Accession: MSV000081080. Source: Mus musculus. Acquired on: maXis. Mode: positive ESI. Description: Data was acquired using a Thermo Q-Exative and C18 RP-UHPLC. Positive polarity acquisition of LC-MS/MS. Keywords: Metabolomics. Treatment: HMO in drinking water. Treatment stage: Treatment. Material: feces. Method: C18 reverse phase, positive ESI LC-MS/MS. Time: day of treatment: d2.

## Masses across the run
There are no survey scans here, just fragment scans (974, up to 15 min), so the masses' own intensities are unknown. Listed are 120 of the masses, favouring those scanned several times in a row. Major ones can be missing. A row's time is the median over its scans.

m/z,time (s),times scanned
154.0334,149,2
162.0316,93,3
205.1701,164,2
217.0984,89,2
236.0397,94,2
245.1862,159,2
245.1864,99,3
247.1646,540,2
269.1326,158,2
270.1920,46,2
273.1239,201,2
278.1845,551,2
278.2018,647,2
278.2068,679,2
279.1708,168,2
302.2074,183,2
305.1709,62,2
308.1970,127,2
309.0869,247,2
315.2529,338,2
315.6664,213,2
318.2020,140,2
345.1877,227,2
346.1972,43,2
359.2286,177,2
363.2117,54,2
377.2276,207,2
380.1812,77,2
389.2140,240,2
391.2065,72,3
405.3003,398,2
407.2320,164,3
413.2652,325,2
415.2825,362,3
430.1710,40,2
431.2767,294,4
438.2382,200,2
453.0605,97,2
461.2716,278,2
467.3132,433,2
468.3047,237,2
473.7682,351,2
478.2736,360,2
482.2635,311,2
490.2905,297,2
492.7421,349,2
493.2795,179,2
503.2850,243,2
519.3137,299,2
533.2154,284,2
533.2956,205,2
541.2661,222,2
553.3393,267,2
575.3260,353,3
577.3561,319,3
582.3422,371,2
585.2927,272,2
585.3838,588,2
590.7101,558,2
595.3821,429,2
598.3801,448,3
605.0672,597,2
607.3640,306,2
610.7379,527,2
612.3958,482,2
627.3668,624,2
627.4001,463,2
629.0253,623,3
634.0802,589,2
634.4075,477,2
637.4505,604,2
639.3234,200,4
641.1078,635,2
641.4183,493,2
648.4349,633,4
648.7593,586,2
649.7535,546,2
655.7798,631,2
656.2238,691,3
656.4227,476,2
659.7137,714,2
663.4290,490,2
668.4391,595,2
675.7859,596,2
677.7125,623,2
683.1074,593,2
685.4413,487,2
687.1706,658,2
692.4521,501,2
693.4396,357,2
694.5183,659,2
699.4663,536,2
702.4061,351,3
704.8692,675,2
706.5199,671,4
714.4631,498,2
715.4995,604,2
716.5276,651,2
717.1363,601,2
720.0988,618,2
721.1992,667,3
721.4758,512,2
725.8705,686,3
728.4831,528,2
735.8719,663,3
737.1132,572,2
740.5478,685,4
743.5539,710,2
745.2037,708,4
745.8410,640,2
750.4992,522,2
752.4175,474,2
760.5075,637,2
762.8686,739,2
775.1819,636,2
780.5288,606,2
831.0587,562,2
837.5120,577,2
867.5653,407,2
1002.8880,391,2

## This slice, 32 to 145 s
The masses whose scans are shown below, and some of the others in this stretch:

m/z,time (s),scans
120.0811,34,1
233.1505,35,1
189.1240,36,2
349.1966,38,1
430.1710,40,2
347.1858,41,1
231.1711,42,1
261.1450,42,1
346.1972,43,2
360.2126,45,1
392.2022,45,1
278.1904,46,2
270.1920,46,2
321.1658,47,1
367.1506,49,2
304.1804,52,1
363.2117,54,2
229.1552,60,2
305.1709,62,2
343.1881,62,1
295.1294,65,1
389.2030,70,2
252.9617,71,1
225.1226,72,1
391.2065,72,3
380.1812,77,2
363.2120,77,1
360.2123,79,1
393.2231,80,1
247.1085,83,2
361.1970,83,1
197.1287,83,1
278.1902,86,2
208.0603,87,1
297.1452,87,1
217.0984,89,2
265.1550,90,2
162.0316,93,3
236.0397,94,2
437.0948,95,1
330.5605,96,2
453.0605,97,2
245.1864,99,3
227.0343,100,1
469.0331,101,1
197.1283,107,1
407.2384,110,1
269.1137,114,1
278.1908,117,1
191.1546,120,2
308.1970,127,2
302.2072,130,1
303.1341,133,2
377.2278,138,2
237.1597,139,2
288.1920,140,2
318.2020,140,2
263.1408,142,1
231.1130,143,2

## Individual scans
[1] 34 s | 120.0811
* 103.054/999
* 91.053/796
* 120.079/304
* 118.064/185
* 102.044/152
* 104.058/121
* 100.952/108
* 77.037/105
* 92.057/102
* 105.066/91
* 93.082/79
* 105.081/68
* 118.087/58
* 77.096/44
Composition C8H10N+; not identified further. A better scan would help confirm this.

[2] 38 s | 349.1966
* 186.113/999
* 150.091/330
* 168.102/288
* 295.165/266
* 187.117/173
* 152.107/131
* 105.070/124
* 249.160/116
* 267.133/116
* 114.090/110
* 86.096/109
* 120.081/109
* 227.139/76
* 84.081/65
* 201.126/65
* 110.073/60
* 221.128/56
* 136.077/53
Likely formula C15H28N2O7 ([M+H]+, ion C15H29N2O7+). Estimated probability 0.83.
Assigned peaks:
- 84.081 = C5H10N+
- 86.096 = C5H12N+
- 105.070 = C8H9+
- 114.090 = C6H12NO+
- 120.081 = C8H10N+
- 150.091 = C9H12NO+
- 152.107 = C9H14NO+
- 168.102 = C9H14NO2+
- 186.113 = C9H16NO3+
- 221.128 = C12H17N2O2+
- 227.139 = C11H19N2O3+
- 249.160 = C14H21N2O2+
- 267.133 = C13H19N2O4+
- 295.165 = C15H23N2O4+

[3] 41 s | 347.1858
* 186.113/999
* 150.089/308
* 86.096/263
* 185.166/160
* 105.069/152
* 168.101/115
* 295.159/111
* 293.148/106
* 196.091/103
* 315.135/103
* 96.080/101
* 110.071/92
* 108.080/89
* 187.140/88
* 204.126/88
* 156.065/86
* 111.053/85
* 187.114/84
Small ions: 156.065 C7H10NO3+, 110.071 C5H8N3+, 108.080 C7H10N+, 96.080 C6H10N+, 86.096 C5H12N+. Often a marker: 86.096 (leucine or isoleucine immonium); isomers are possible. No formula scored well. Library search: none.

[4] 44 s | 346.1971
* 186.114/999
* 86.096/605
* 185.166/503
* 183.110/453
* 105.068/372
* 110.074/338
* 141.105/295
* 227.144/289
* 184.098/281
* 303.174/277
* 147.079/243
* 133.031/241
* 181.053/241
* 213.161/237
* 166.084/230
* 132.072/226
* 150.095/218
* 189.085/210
Small ions: 86.096 C5H12N+. Often a marker: 86.096 (leucine or isoleucine immonium); isomers are possible. No formula scored well. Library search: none.

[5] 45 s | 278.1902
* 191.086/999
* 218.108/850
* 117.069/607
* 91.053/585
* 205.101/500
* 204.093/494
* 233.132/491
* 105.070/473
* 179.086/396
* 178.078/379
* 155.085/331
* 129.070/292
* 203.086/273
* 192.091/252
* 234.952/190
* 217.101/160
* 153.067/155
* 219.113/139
Composition C20H24N+; not identified further. Estimated probability 1.00. Class: Dibenzocycloheptenes.
Assigned peaks:
- 91.053 = C7H7+
- 105.070 = C8H9+
- 129.070 = C10H9+
- 155.085 = C12H11+
- 178.078 = C14H10+•
- 179.086 = C14H11+
- 191.086 = C15H11+
- 204.093 = C16H12+•
- 205.101 = C16H13+
- 218.108 = C17H14+•
- 233.132 = C18H17+

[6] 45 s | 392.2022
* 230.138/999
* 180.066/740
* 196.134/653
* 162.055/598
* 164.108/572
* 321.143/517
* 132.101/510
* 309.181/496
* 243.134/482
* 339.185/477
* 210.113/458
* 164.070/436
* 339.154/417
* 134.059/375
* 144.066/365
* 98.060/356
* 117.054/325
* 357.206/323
Small ions: 144.066 C6H10NO3+, 117.054 C5H9O3+, 98.060 C5H8NO+. No formula scored well. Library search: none.

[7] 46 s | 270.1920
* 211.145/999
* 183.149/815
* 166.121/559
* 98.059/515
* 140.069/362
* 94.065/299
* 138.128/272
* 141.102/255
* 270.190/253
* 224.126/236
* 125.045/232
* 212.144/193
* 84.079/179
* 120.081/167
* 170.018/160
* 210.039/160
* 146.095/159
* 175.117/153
Ion formula probably C12H24N5O2+. A better scan would help confirm this. Estimated probability 0.72.
Chance of each structure for C12H23N5O2 [M+H]+:
- cyclo(L-Leu-Arg), CC(C)CC1NC(=O)C(CCCNC(=N)N)NC1=O: 25%
- CCC(C)C1NC(=O)C(CCCNC(=N)N)NC1=O (in silico): 3%
- not listed: 72%
Assigned peaks:
- 94.065 = C6H8N+
- 120.081 = C8H10N+
- 125.045 = C4H5N4O+
- 138.128 = C9H16N+
- 140.069 = C5H8N4O+•
- 141.102 = C7H13N2O+
- 166.121 = C8H14N4+•
- 183.149 = C10H19N2O+
- 224.126 = C10H16N4O2+•
- 270.190 = C12H24N5O2+ precursor

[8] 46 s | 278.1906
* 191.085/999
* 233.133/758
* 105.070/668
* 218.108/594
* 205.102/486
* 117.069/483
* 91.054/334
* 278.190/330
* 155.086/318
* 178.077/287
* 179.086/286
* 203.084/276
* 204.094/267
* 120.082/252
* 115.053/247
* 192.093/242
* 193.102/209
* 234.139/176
[M+H]+ of C20H23N. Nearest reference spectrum Amitriptyline, CN(C)CCC=C1c2ccccc2CCc2ccccc21; the fit is partial, so an isomer is as likely. Compound class: Dibenzocycloheptenes.
Assigned peaks:
- 91.054 = C7H7+
- 105.070 = C8H9+
- 117.069 = C9H9+
- 155.086 = C12H11+
- 178.077 = C14H10+•
- 179.086 = C14H11+
- 191.085 = C15H11+
- 192.093 = C15H12+•
- 193.102 = C15H13+
- 204.094 = C16H12+•
- 205.102 = C16H13+
- 218.108 = C17H14+•
- 233.133 = C18H17+
- 278.190 = C20H24N+ precursor

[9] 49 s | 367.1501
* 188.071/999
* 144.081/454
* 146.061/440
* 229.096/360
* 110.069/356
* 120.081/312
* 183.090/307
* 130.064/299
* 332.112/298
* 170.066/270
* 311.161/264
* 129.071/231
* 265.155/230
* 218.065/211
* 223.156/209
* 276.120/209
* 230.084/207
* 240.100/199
Tentatively 1-beta-D-Glucopyranosyl-L-tryptophan, NC(Cc1cn(C2OC(CO)C(O)C(O)C2O)c2ccccc12)C(=O)O (C17H22N2O7, [M+H]+). Estimated probability 0.55.
Chance of each structure for C17H22N2O7 [M+H]+:
- 1-beta-D-Glucopyranosyl-L-tryptophan, NC(Cc1cn(C2OC(CO)C(O)C(O)C2O)c2ccccc12)C(=O)O: 55%
- NC(Cc1c[nH]c2ccccc12)C(=O)OC1C(O)C(O)OC(CO)C1O: 4%
- NC(Cc1c[nH]c2ccccc12)C(=O)OC1C(O)OC(CO)C(O)C1O: 4%
- not listed: 37%
Assigned peaks:
- 120.081 = C8H10N+
- 129.071 = C10H9+
- 130.064 = C9H8N+
- 144.081 = C10H10N+
- 170.066 = C4H12NO6+
- 188.071 = C11H10NO2+
- 218.065 = C8H12NO6+
- 223.156 = C13H21NO2+•
- 229.096 = C13H13N2O2+
- 230.084 = C16H10N2+•
- 240.100 = C12H16O5+•
- 265.155 = C14H21N2O3+
- 311.161 = C15H23N2O5+
- 332.112 = C17H18NO6+

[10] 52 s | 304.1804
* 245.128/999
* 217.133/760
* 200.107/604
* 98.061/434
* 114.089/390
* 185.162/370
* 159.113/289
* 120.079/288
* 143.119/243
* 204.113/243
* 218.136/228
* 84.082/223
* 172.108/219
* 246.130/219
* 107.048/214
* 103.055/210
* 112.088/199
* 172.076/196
Small ions: 172.108 C7H14N3O2+, 159.113 C7H15N2O2+, 103.055 C8H7+. No formula scored well. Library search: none.

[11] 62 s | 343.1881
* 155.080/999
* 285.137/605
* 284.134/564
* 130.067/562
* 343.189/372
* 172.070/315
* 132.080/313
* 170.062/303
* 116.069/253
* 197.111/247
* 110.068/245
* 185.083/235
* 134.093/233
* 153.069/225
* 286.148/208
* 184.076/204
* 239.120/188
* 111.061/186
Small ions: 132.080 C9H10N+. No formula scored well. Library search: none.

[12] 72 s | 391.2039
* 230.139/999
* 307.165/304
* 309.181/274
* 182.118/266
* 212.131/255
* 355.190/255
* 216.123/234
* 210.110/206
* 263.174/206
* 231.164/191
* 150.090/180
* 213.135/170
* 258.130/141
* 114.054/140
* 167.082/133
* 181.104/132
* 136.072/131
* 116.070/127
Small ions: 116.070 C5H10NO2+. No formula scored well. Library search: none.

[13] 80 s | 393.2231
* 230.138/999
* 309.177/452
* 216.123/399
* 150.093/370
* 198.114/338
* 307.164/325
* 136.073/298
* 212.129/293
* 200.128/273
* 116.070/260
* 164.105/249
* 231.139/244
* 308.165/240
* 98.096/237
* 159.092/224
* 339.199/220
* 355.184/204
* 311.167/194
Small ions: 159.092 C10H11N2+, 116.070 C5H10NO2+, 98.096 C6H12N+. Often a marker: 159.092 (tryptophan immonium); isomers are possible. Tentative formulas, best first: C17H33N2O8+, score 0.24. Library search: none.

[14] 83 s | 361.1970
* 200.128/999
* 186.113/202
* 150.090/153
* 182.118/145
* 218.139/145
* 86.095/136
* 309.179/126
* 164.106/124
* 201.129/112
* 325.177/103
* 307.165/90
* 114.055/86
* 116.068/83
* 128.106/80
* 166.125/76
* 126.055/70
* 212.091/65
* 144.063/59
Composition C16H29N2O7+; not identified further. Estimated probability 0.93.
Assigned peaks:
- 114.055 = C5H8NO2+
- 126.055 = C6H8NO2+
- 128.106 = C7H14NO+
- 164.106 = C10H14NO+
- 186.113 = C9H16NO3+
- 200.128 = C10H18NO3+
- 212.091 = C10H14NO4+
- 218.139 = C10H20NO4+
- 307.165 = C16H23N2O4+
- 325.177 = C16H25N2O5+

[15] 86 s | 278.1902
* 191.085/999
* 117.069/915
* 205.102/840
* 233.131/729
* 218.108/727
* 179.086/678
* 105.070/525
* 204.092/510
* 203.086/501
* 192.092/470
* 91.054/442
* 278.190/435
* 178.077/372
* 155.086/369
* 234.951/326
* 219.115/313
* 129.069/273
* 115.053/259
Composition C20H24N+; not identified further. Estimated probability 1.00. Class: Dibenzocycloheptenes.
Assigned peaks:
- 91.054 = C7H7+
- 105.070 = C8H9+
- 115.053 = C9H7+
- 117.069 = C9H9+
- 129.069 = C10H9+
- 155.086 = C12H11+
- 178.077 = C14H10+•
- 179.086 = C14H11+
- 191.085 = C15H11+
- 192.092 = C15H12+•
- 205.102 = C16H13+
- 218.108 = C17H14+•
- 233.131 = C18H17+
- 278.190 = C20H24N+ precursor

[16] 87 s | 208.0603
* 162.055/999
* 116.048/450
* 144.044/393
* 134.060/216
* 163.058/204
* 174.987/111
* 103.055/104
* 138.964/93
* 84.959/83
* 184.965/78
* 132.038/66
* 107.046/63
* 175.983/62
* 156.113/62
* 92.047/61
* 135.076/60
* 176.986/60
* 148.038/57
Likely formula C10H9NO4 ([M+H]+, ion C10H10NO4+). Estimated probability 0.93. Class: Indoles and derivatives. A better scan would help confirm this.
Chance of each structure for C10H9NO4 [M+H]+:
- 2-(7-hydroxy-2-oxo-1,3-dihydroindol-3-yl)acetic acid, O=C(O)CC1C(=O)Nc2c(O)cccc21: 12%
- 2-(6-hydroxy-2-oxo-1,3-dihydroindol-3-yl)acetic acid, O=C(O)CC1C(=O)Nc2cc(O)ccc21: 4%
- 2-(5-hydroxy-2-oxo-1,3-dihydroindol-3-yl)acetic acid, O=C(O)CC1C(=O)Nc2ccc(O)cc21 (in silico): 3%
- not listed: 81%
Assigned peaks:
- 103.055 = C8H7+
- 134.060 = C8H8NO+
- 144.044 = C9H6NO+
- 162.055 = C9H8NO2+

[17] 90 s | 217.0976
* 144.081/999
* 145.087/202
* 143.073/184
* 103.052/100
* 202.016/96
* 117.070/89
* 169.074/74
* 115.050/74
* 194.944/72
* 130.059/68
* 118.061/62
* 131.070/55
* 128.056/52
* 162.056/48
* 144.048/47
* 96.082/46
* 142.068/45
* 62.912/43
Likely formula C12H12N2O2 ([M+H]+, ion C12H13N2O2+). Estimated probability 0.81.
Assigned peaks:
- 115.050 = C4H7N2O2+
- 117.070 = C9H9+
- 143.073 = C10H9N+•
- 144.081 = C10H10N+

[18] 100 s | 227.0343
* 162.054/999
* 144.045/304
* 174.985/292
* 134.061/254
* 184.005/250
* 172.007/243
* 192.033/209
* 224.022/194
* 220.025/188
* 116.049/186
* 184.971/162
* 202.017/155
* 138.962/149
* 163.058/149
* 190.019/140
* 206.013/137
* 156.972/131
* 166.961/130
No formula scored well. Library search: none.

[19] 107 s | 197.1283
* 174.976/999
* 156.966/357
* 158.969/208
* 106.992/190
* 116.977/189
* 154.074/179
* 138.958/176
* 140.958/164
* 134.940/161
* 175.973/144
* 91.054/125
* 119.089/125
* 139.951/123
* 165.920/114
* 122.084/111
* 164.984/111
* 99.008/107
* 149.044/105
Ion formula probably C10H17N2O2+. Much of the strong signal is not assigned to this ion.

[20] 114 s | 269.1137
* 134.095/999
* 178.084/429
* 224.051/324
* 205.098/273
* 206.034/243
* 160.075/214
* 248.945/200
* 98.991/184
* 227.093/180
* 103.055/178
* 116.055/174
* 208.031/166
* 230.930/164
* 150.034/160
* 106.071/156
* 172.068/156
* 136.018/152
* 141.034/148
Neutral losses: CH2O2 + H2O to 205.098. Small ions: 134.095 C9H12N+, 103.055 C8H7+. No formula scored well. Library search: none.

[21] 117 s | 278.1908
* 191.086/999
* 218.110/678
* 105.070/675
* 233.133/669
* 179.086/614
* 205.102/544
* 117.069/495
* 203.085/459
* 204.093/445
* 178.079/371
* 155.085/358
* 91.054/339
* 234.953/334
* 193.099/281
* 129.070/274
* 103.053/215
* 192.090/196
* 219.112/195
Composition C20H24N+; not identified further. Estimated probability 1.00. Class: Dibenzocycloheptenes.
Assigned peaks:
- 91.054 = C7H7+
- 103.053 = C8H7+
- 105.070 = C8H9+
- 117.069 = C9H9+
- 129.070 = C10H9+
- 155.085 = C12H11+
- 179.086 = C14H11+
- 191.086 = C15H11+
- 204.093 = C16H12+•
- 205.102 = C16H13+
- 218.110 = C17H14+•
- 233.133 = C18H17+

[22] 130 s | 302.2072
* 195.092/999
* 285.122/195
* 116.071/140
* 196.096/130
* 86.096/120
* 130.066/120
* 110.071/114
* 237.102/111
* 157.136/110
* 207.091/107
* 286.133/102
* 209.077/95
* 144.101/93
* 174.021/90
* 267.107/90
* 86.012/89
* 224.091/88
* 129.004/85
Small ions: 116.071 C5H10NO2+, 86.096 C5H12N+. No formula scored well. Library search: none.

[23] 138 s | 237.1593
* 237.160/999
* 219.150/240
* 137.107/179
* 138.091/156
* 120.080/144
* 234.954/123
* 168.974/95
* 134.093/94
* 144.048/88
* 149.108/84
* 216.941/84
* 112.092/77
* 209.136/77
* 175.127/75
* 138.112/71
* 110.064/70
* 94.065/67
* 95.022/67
Ion formula probably C13H21N2O2+.

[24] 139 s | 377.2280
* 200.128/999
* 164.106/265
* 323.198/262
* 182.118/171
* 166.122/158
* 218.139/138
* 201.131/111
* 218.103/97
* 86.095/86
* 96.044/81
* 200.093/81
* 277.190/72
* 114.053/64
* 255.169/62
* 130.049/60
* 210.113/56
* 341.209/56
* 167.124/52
Likely formula C17H32N2O7 ([M+H]+, ion C17H33N2O7+). Estimated probability 0.80.
Assigned peaks:
- 96.044 = C5H6NO+
- 130.049 = C5H8NO3+
- 164.106 = C10H14NO+
- 166.122 = C10H16NO+
- 182.118 = C10H16NO2+
- 200.128 = C10H18NO3+
- 218.103 = C9H16NO5+
- 218.139 = C10H20NO4+
- 277.190 = C16H25N2O2+
- 323.198 = C17H27N2O4+

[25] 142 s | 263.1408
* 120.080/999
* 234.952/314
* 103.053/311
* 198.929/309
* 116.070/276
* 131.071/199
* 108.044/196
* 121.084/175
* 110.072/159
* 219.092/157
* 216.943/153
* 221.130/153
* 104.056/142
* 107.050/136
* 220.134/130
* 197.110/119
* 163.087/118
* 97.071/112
Neutral losses: C2H2O to 221.130, HNCO to 220.134. Small ions: 116.070 C5H10NO2+. No formula scored well. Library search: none.

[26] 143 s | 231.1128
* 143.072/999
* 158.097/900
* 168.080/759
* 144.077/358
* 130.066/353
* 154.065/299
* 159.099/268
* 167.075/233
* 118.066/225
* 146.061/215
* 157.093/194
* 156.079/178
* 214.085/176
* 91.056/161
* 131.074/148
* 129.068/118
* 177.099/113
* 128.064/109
Tetrahydroharman-3-carboxylic acid, CC1NC(C(=O)O)Cc2c1[nH]c1ccccc21 or a close isomer (C13H14N2O2, [M+H]+). Estimated probability 0.90. Class: Harmala alkaloids.
Chance of each structure for C13H14N2O2 [M+H]+:
- Tetrahydroharman-3-carboxylic acid, CC1NC(C(=O)O)Cc2c1[nH]c1ccccc21: 48%
- CC1c2c([nH]c3ccccc23)CNC1C(=O)O: 4%
- not listed: 48%
Assigned peaks:
- 118.066 = C8H8N+
- 130.066 = C9H8N+
- 131.074 = C9H9N+•
- 143.072 = C10H9N+•
- 154.065 = C11H8N+
- 158.097 = C11H12N+
- 168.080 = C12H10N+
- 214.085 = C13H12NO2+

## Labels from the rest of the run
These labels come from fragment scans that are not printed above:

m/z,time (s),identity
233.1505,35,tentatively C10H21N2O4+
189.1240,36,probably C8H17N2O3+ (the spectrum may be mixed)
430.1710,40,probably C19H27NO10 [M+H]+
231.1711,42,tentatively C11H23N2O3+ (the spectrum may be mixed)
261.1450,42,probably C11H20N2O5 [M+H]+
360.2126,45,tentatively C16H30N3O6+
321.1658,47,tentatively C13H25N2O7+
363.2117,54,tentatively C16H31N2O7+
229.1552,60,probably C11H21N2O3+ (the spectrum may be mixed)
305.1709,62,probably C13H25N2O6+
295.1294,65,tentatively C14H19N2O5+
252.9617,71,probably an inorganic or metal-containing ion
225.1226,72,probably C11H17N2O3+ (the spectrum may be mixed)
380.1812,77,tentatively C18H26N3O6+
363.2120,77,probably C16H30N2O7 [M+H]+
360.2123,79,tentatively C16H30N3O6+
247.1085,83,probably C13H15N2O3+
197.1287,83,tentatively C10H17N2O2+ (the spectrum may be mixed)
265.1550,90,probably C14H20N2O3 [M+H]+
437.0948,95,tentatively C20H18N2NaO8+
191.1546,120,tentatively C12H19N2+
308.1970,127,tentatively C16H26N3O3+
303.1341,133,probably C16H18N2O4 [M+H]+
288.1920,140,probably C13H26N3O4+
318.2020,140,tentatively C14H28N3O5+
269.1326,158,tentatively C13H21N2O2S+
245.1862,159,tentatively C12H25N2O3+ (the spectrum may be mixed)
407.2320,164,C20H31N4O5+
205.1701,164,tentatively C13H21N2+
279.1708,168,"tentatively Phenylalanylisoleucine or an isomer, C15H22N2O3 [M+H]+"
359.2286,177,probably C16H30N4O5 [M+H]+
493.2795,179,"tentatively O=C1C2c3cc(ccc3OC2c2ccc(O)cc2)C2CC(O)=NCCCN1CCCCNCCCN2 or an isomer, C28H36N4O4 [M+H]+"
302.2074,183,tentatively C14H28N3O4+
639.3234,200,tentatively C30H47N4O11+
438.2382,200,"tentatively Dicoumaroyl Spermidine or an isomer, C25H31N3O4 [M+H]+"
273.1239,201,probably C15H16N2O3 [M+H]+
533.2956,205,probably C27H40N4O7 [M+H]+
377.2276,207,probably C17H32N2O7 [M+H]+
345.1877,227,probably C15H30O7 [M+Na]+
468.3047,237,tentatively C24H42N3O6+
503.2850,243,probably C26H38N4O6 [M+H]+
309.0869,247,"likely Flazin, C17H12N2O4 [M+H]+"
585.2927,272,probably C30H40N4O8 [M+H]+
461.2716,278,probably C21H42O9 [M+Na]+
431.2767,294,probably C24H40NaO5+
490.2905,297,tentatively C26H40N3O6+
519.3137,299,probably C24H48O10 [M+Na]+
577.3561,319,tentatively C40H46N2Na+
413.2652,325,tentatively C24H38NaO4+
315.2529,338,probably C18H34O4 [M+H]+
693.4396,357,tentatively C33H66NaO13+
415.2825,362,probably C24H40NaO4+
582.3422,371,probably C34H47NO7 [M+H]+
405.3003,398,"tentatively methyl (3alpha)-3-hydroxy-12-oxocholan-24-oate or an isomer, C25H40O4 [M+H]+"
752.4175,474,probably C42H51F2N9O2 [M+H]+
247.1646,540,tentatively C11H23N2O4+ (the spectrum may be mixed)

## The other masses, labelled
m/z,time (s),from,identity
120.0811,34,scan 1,probably C8H10N+
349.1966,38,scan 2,probably C15H28N2O7 [M+H]+
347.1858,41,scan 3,unknown
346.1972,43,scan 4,unknown
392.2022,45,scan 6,unknown
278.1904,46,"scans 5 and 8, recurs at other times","tentatively Amitriptyline or an isomer, C20H23N [M+H]+ (perhaps background, or a peak's tail)"
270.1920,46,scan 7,tentatively C12H24N5O2+
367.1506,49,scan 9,"tentatively 1-beta-D-Glucopyranosyl-L-tryptophan, C17H22N2O7 [M+H]+"
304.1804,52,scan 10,unknown
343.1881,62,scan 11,unknown
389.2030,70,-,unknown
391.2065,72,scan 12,unknown
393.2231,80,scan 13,unknown
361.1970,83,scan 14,C16H29N2O7+
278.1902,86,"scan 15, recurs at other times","C20H24N+ (perhaps background, or a peak's tail)"
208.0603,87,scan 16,probably C10H9NO4 [M+H]+
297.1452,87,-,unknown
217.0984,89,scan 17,probably C12H12N2O2 [M+H]+
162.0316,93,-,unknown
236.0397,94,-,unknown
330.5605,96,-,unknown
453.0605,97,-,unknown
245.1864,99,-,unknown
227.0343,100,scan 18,unknown
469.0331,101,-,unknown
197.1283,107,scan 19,tentatively C10H17N2O2+ (the spectrum may be mixed)
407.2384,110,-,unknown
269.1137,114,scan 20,unknown
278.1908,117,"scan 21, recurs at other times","C20H24N+ (perhaps background, or a peak's tail)"
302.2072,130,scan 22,unknown
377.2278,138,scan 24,probably C17H32N2O7 [M+H]+
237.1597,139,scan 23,tentatively C13H21N2O2+
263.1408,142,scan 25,unknown
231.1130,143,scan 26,"Tetrahydroharman-3-carboxylic acid or an isomer, C13H14N2O2 [M+H]+"
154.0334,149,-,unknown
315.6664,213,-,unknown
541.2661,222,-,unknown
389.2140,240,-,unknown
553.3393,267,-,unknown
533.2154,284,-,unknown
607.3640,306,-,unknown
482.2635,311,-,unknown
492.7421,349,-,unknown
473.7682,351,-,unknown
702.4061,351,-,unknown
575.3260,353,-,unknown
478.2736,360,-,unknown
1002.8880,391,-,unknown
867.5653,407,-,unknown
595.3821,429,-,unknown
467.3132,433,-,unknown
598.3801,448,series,"likely a PEG-type polymer or detergent, one of a series with steps of C2H4O"
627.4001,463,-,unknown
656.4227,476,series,"likely a PEG-type polymer or detergent, one of a series with steps of C2H4O"
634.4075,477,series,"likely a PEG-type polymer or detergent, one of a series with steps of C2H4O"
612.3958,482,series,"likely a PEG-type polymer or detergent, one of a series with steps of C2H4O"
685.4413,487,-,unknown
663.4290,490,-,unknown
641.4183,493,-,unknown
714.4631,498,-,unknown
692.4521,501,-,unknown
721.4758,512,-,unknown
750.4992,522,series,"likely a PEG-type polymer or detergent, one of a series with steps of C2H4O"
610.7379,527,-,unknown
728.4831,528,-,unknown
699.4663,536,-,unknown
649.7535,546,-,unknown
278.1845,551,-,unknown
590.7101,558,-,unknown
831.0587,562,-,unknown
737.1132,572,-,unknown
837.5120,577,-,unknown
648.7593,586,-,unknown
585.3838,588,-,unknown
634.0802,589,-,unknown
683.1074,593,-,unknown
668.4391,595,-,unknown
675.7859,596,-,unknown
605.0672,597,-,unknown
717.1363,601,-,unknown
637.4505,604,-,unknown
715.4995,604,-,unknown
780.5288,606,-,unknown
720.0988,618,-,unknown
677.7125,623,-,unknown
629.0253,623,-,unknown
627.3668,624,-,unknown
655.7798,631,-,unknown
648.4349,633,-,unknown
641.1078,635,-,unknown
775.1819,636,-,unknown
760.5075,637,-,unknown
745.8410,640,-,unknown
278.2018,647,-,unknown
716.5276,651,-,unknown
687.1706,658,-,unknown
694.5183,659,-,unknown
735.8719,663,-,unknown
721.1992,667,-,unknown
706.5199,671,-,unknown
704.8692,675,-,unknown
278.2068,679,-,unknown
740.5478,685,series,"likely a PEG-type polymer or detergent, one of a series with steps of C2H4O"
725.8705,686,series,"likely a PEG-type polymer or detergent, one of a series with steps of C2H4O"
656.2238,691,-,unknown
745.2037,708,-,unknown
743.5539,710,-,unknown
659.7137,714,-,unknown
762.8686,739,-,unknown